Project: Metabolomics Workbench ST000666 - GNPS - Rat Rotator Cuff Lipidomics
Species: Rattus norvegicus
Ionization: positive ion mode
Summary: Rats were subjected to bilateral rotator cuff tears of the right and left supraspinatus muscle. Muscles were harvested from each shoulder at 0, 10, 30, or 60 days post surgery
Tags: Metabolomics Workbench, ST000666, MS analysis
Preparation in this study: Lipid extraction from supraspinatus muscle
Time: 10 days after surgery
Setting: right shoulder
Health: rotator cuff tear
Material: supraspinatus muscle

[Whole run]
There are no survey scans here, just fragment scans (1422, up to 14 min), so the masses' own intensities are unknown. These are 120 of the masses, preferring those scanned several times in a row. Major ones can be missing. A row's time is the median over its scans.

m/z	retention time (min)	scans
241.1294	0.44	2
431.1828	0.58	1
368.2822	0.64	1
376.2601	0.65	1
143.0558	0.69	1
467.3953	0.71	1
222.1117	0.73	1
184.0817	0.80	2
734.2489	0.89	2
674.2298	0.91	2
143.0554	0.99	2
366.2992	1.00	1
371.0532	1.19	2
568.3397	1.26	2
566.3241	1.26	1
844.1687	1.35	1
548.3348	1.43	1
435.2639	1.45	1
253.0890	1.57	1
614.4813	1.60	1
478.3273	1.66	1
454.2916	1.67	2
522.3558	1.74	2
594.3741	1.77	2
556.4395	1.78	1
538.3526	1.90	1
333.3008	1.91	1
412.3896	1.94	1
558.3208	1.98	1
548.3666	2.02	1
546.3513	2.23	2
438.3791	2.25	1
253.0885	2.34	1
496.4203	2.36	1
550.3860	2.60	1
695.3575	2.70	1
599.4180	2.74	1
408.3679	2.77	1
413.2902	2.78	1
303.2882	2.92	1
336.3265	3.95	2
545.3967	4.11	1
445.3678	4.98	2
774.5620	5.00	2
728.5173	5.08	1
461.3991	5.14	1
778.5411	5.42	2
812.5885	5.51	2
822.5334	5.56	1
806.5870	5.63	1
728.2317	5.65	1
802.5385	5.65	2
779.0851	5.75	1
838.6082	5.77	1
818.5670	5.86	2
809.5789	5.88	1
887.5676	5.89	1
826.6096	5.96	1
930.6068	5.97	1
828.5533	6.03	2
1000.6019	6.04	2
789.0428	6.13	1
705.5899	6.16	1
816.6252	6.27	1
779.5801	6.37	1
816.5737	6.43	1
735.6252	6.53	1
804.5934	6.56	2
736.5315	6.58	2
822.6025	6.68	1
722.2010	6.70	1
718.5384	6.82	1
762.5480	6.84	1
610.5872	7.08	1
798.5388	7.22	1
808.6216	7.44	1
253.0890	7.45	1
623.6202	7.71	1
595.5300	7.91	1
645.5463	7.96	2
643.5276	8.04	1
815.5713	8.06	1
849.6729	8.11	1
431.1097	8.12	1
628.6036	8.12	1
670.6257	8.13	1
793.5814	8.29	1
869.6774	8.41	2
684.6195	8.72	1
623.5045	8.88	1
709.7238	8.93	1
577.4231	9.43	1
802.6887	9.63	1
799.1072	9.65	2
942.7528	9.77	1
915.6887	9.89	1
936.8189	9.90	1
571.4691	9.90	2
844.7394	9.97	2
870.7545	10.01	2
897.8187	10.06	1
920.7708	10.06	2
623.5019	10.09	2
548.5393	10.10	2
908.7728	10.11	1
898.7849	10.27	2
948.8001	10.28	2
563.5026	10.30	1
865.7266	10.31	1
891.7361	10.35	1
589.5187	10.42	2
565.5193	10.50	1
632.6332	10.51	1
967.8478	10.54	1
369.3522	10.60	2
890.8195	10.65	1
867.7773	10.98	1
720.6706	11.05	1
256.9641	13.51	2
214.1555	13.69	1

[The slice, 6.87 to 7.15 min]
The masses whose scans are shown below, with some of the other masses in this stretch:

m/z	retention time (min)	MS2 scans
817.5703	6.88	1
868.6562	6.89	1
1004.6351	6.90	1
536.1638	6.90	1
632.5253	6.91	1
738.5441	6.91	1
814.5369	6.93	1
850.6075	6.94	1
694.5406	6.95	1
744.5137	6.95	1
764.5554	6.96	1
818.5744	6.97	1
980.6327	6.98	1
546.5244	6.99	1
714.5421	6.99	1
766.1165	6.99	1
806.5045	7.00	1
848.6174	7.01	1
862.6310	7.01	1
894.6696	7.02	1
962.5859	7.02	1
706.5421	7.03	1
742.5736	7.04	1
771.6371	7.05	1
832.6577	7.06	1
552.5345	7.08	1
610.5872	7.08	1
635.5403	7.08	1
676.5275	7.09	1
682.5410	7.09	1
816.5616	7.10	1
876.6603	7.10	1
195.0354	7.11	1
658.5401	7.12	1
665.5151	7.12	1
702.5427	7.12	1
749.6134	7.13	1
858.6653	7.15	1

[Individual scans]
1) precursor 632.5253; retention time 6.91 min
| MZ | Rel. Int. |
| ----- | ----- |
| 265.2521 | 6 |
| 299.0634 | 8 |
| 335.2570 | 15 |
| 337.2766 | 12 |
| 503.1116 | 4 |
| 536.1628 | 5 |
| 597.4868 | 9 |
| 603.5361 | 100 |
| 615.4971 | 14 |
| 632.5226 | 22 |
Composition C39H70NO5+; not identified further. Much of the strong signal is not assigned to this ion.

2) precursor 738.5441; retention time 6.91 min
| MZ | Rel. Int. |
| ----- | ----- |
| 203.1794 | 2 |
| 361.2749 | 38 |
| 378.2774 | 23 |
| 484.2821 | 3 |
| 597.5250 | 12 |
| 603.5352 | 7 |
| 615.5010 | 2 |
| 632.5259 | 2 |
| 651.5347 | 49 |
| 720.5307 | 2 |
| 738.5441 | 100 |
Composition C42H77NO7P+; not identified further. Confidence 0.99. Class: Glycerophospholipids.
Peak assignments: 361.2749 = C23H37O3+; 484.2821 = C25H43NO6P+; 597.5250 = C40H69O3+; 603.5352 = C39H71O4+; 738.5441 = C42H77NO7P+ (precursor)

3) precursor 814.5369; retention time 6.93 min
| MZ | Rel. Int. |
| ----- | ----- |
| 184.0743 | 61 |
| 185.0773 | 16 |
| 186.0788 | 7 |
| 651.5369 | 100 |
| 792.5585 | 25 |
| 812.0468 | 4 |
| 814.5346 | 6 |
Tentative composition C45H78NNaO8P+. This ion alone may not settle the call. Confidence 0.63.

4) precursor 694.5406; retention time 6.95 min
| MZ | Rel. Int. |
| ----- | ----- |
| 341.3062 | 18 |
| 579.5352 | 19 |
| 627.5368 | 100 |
Tentative composition C37H77NO8P+.

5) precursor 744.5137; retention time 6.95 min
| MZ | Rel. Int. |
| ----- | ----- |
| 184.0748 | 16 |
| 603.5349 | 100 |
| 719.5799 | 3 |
Ranked ion formulas (unconfirmed): C40H75NO9P+, score 0.10. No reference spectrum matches.

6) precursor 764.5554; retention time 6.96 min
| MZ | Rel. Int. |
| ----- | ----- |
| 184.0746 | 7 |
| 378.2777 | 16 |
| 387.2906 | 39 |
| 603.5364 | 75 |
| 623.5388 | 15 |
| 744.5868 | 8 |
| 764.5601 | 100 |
Composition C44H79NO7P+; not identified further. Confidence 0.93. Class: Glycerophospholipids.
Peak assignments: 387.2906 = C25H39O3+; 603.5364 = C39H71O4+; 764.5601 = C44H79NO7P+ (precursor)

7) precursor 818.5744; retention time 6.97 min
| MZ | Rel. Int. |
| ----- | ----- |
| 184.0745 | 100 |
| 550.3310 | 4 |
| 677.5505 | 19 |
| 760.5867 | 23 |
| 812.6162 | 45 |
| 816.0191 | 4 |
Composition C47H81NO8P+; not identified further. Confidence 0.96.
Peak assignments: 184.0745 = C5H15NO4P+; 677.5505 = C45H73O4+

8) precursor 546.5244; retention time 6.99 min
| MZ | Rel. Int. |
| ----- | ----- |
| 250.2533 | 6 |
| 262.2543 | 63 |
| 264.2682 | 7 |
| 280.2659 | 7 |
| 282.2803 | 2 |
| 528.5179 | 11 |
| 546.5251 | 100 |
Composition C36H68NO2+; not identified further. Confidence 1.00. Class: Fatty Acyls.
Peak assignments: 250.2533 = C17H32N+; 262.2543 = C18H32N+; 264.2682 = C18H34N+; 528.5179 = C36H66NO+ loss of H2O; 546.5251 = C36H68NO2+ (precursor)

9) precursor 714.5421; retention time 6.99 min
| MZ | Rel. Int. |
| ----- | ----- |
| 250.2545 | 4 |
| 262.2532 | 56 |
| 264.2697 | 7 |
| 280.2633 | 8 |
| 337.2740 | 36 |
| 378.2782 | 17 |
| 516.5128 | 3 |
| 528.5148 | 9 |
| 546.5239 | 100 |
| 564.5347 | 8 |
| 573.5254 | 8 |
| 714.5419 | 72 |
Likely formula C40H76NO7P ([M+H]+, ion C40H77NO7P+). Confidence 0.76. Class: Glycerophospholipids. This scan alone may not settle the call.
Peak assignments: 262.2532 = C18H32N+; 264.2697 = C18H34N+; 280.2633 = C18H34NO+; 337.2740 = C21H37O3+; 528.5148 = C36H66NO+; 546.5239 = C36H68NO2+; 564.5347 = C36H70NO3+; 573.5254 = C38H69O3+; 714.5419 = C40H77NO7P+ (precursor)

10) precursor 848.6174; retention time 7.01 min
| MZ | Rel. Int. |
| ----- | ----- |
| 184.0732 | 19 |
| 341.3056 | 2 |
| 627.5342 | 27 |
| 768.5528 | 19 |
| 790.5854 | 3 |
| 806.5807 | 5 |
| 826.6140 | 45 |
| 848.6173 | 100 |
Tentative composition C49H87NO8P+. Confidence 0.87. Class: Glycerophospholipids. This scan alone may not settle the call.
Peak assignments: 184.0732 = C5H15NO4P+; 627.5342 = C41H71O4+; 768.5528 = C43H79NO8P+ loss of C6H8; 806.5807 = C47H83O8P+•; 848.6173 = C49H87NO8P+ (precursor)

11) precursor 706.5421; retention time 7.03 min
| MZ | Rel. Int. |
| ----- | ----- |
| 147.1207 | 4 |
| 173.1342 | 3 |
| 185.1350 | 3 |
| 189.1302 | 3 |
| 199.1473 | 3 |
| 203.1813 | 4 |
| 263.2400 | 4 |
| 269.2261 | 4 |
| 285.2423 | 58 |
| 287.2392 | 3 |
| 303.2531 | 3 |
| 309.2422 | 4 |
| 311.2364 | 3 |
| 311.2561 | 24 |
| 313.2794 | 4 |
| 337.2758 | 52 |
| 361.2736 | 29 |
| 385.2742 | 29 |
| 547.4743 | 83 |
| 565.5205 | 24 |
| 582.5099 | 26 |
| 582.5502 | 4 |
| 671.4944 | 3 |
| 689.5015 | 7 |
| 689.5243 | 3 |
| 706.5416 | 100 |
Tentative composition C45H72NO5+.
Peak assignments: 269.2261 = C20H29+; 285.2423 = C17H33O3+; 309.2422 = C19H33O3+; 337.2758 = C21H37O3+; 361.2736 = C23H37O3+; 385.2742 = C25H37O3+; 547.4743 = C35H63O4+; 706.5416 = C45H72NO5+ (precursor)

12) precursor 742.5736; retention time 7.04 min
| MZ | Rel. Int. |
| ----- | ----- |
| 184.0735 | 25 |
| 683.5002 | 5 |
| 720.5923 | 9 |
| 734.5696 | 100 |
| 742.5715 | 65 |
Tentative composition C42H81NO7P+. Much of the strong signal is not assigned to this ion.

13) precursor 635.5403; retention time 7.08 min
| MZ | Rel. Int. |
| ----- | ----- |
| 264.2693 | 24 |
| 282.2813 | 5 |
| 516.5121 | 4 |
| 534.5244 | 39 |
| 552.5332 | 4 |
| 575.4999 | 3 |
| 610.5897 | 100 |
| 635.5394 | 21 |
Likely inorganic or metal-containing ion. Confidence 0.80.

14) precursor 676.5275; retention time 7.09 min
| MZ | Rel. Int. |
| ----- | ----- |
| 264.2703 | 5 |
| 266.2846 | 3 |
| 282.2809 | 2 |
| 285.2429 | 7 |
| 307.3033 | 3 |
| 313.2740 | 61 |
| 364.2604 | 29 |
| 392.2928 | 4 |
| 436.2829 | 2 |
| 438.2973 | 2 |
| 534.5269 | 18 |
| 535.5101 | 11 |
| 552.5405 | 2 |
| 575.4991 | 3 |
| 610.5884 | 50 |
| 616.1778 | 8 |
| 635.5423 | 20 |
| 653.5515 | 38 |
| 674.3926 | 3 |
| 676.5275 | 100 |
Likely formula C37H74NO7P ([M+H]+, ion C37H75NO7P+). Confidence 0.94. Class: Glycerophospholipids.
Peak assignments: 264.2703 = C18H34N+; 266.2846 = C18H36N+; 285.2429 = C17H33O3+; 313.2740 = C19H37O3+; 364.2604 = C18H39NO4P+; 392.2928 = C20H43NO4P+; 534.5269 = C35H68NO2+; 535.5101 = C35H67O3+; 676.5275 = C37H75NO7P+ (precursor)

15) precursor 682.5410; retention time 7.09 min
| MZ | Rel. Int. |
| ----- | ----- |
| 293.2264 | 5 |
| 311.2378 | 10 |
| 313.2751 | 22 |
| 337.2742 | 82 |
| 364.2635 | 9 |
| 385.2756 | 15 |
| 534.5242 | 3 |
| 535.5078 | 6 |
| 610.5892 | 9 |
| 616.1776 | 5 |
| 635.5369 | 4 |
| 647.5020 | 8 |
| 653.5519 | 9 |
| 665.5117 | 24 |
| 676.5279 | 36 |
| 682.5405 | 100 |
The fragments point to diacylglycerol: DG 18:2_22:6, C43H68O5, [M+NH4]+.
Peak assignments: 293.2264 = C22H29+; 311.2378 = C22H31O+; 313.2751 = C19H37O3+; 337.2742 = C21H37O3+; 364.2635 = C25H34NO+; 385.2756 = C25H37O3+; 534.5242 = C35H68NO2+; 535.5078 = C35H67O3+; 647.5020 = C43H67O4+ loss of H2O + NH3; 665.5117 = C43H69O5+ loss of NH3; 682.5405 = C43H72NO5+ (precursor)

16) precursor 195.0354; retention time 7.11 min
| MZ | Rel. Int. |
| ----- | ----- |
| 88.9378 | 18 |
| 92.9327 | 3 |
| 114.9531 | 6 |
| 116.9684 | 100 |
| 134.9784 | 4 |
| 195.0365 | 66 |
Likely inorganic or metal-containing ion. Confidence 0.80.

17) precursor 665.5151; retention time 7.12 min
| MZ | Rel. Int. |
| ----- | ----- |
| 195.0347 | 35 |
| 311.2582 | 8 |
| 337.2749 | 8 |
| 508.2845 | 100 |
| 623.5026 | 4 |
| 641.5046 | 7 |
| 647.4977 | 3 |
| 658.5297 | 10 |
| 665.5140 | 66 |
Comes out with scan 15, and the two masses fit one molecule, C43H68O5, as [M+NH4]+ there and [M+H]+ here. The ion is then C43H69O5+.

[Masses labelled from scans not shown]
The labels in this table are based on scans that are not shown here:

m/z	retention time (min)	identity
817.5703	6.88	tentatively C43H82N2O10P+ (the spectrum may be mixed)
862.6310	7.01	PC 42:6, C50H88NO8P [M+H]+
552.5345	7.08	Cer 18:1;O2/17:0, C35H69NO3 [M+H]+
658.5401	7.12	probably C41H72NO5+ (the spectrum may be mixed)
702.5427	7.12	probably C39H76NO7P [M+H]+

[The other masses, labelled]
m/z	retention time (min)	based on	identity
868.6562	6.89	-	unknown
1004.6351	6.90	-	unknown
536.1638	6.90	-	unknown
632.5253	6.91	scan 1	probably C39H70NO5+ (the spectrum may be mixed)
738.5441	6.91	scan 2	C42H77NO7P+
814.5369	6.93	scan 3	tentatively C45H78NNaO8P+
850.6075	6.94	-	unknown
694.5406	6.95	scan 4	tentatively C37H77NO8P+
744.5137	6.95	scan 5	unknown
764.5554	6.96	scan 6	C44H79NO7P+
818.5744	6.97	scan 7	C47H81NO8P+
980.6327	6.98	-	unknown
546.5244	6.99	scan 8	C36H68NO2+
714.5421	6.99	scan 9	probably C40H76NO7P [M+H]+
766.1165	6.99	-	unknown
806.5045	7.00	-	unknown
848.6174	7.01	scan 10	tentatively C49H87NO8P+
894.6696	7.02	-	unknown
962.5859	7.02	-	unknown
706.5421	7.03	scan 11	tentatively C45H72NO5+
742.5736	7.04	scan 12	tentatively C42H81NO7P+ (the spectrum may be mixed)
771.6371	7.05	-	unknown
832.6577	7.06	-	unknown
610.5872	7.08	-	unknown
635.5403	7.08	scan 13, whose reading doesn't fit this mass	unknown
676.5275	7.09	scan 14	probably C37H74NO7P [M+H]+
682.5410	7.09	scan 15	DG 18:2_22:6, C43H68O5 [M+NH4]+
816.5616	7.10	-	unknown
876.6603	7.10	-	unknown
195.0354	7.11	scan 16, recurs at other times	probably an inorganic or metal-containing ion (perhaps background, or a peak's tail)
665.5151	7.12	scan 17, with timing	probably [M+H]+ of the molecule that gives 682.5410 (DG 18:2_22:6)
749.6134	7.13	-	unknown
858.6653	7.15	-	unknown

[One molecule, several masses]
- At 7.09 min, 2 masses probably come from one molecule, DG 18:2_22:6 (C43H68O5): 682.5410 [M+NH4]+ and 665.5151 [M+H]+.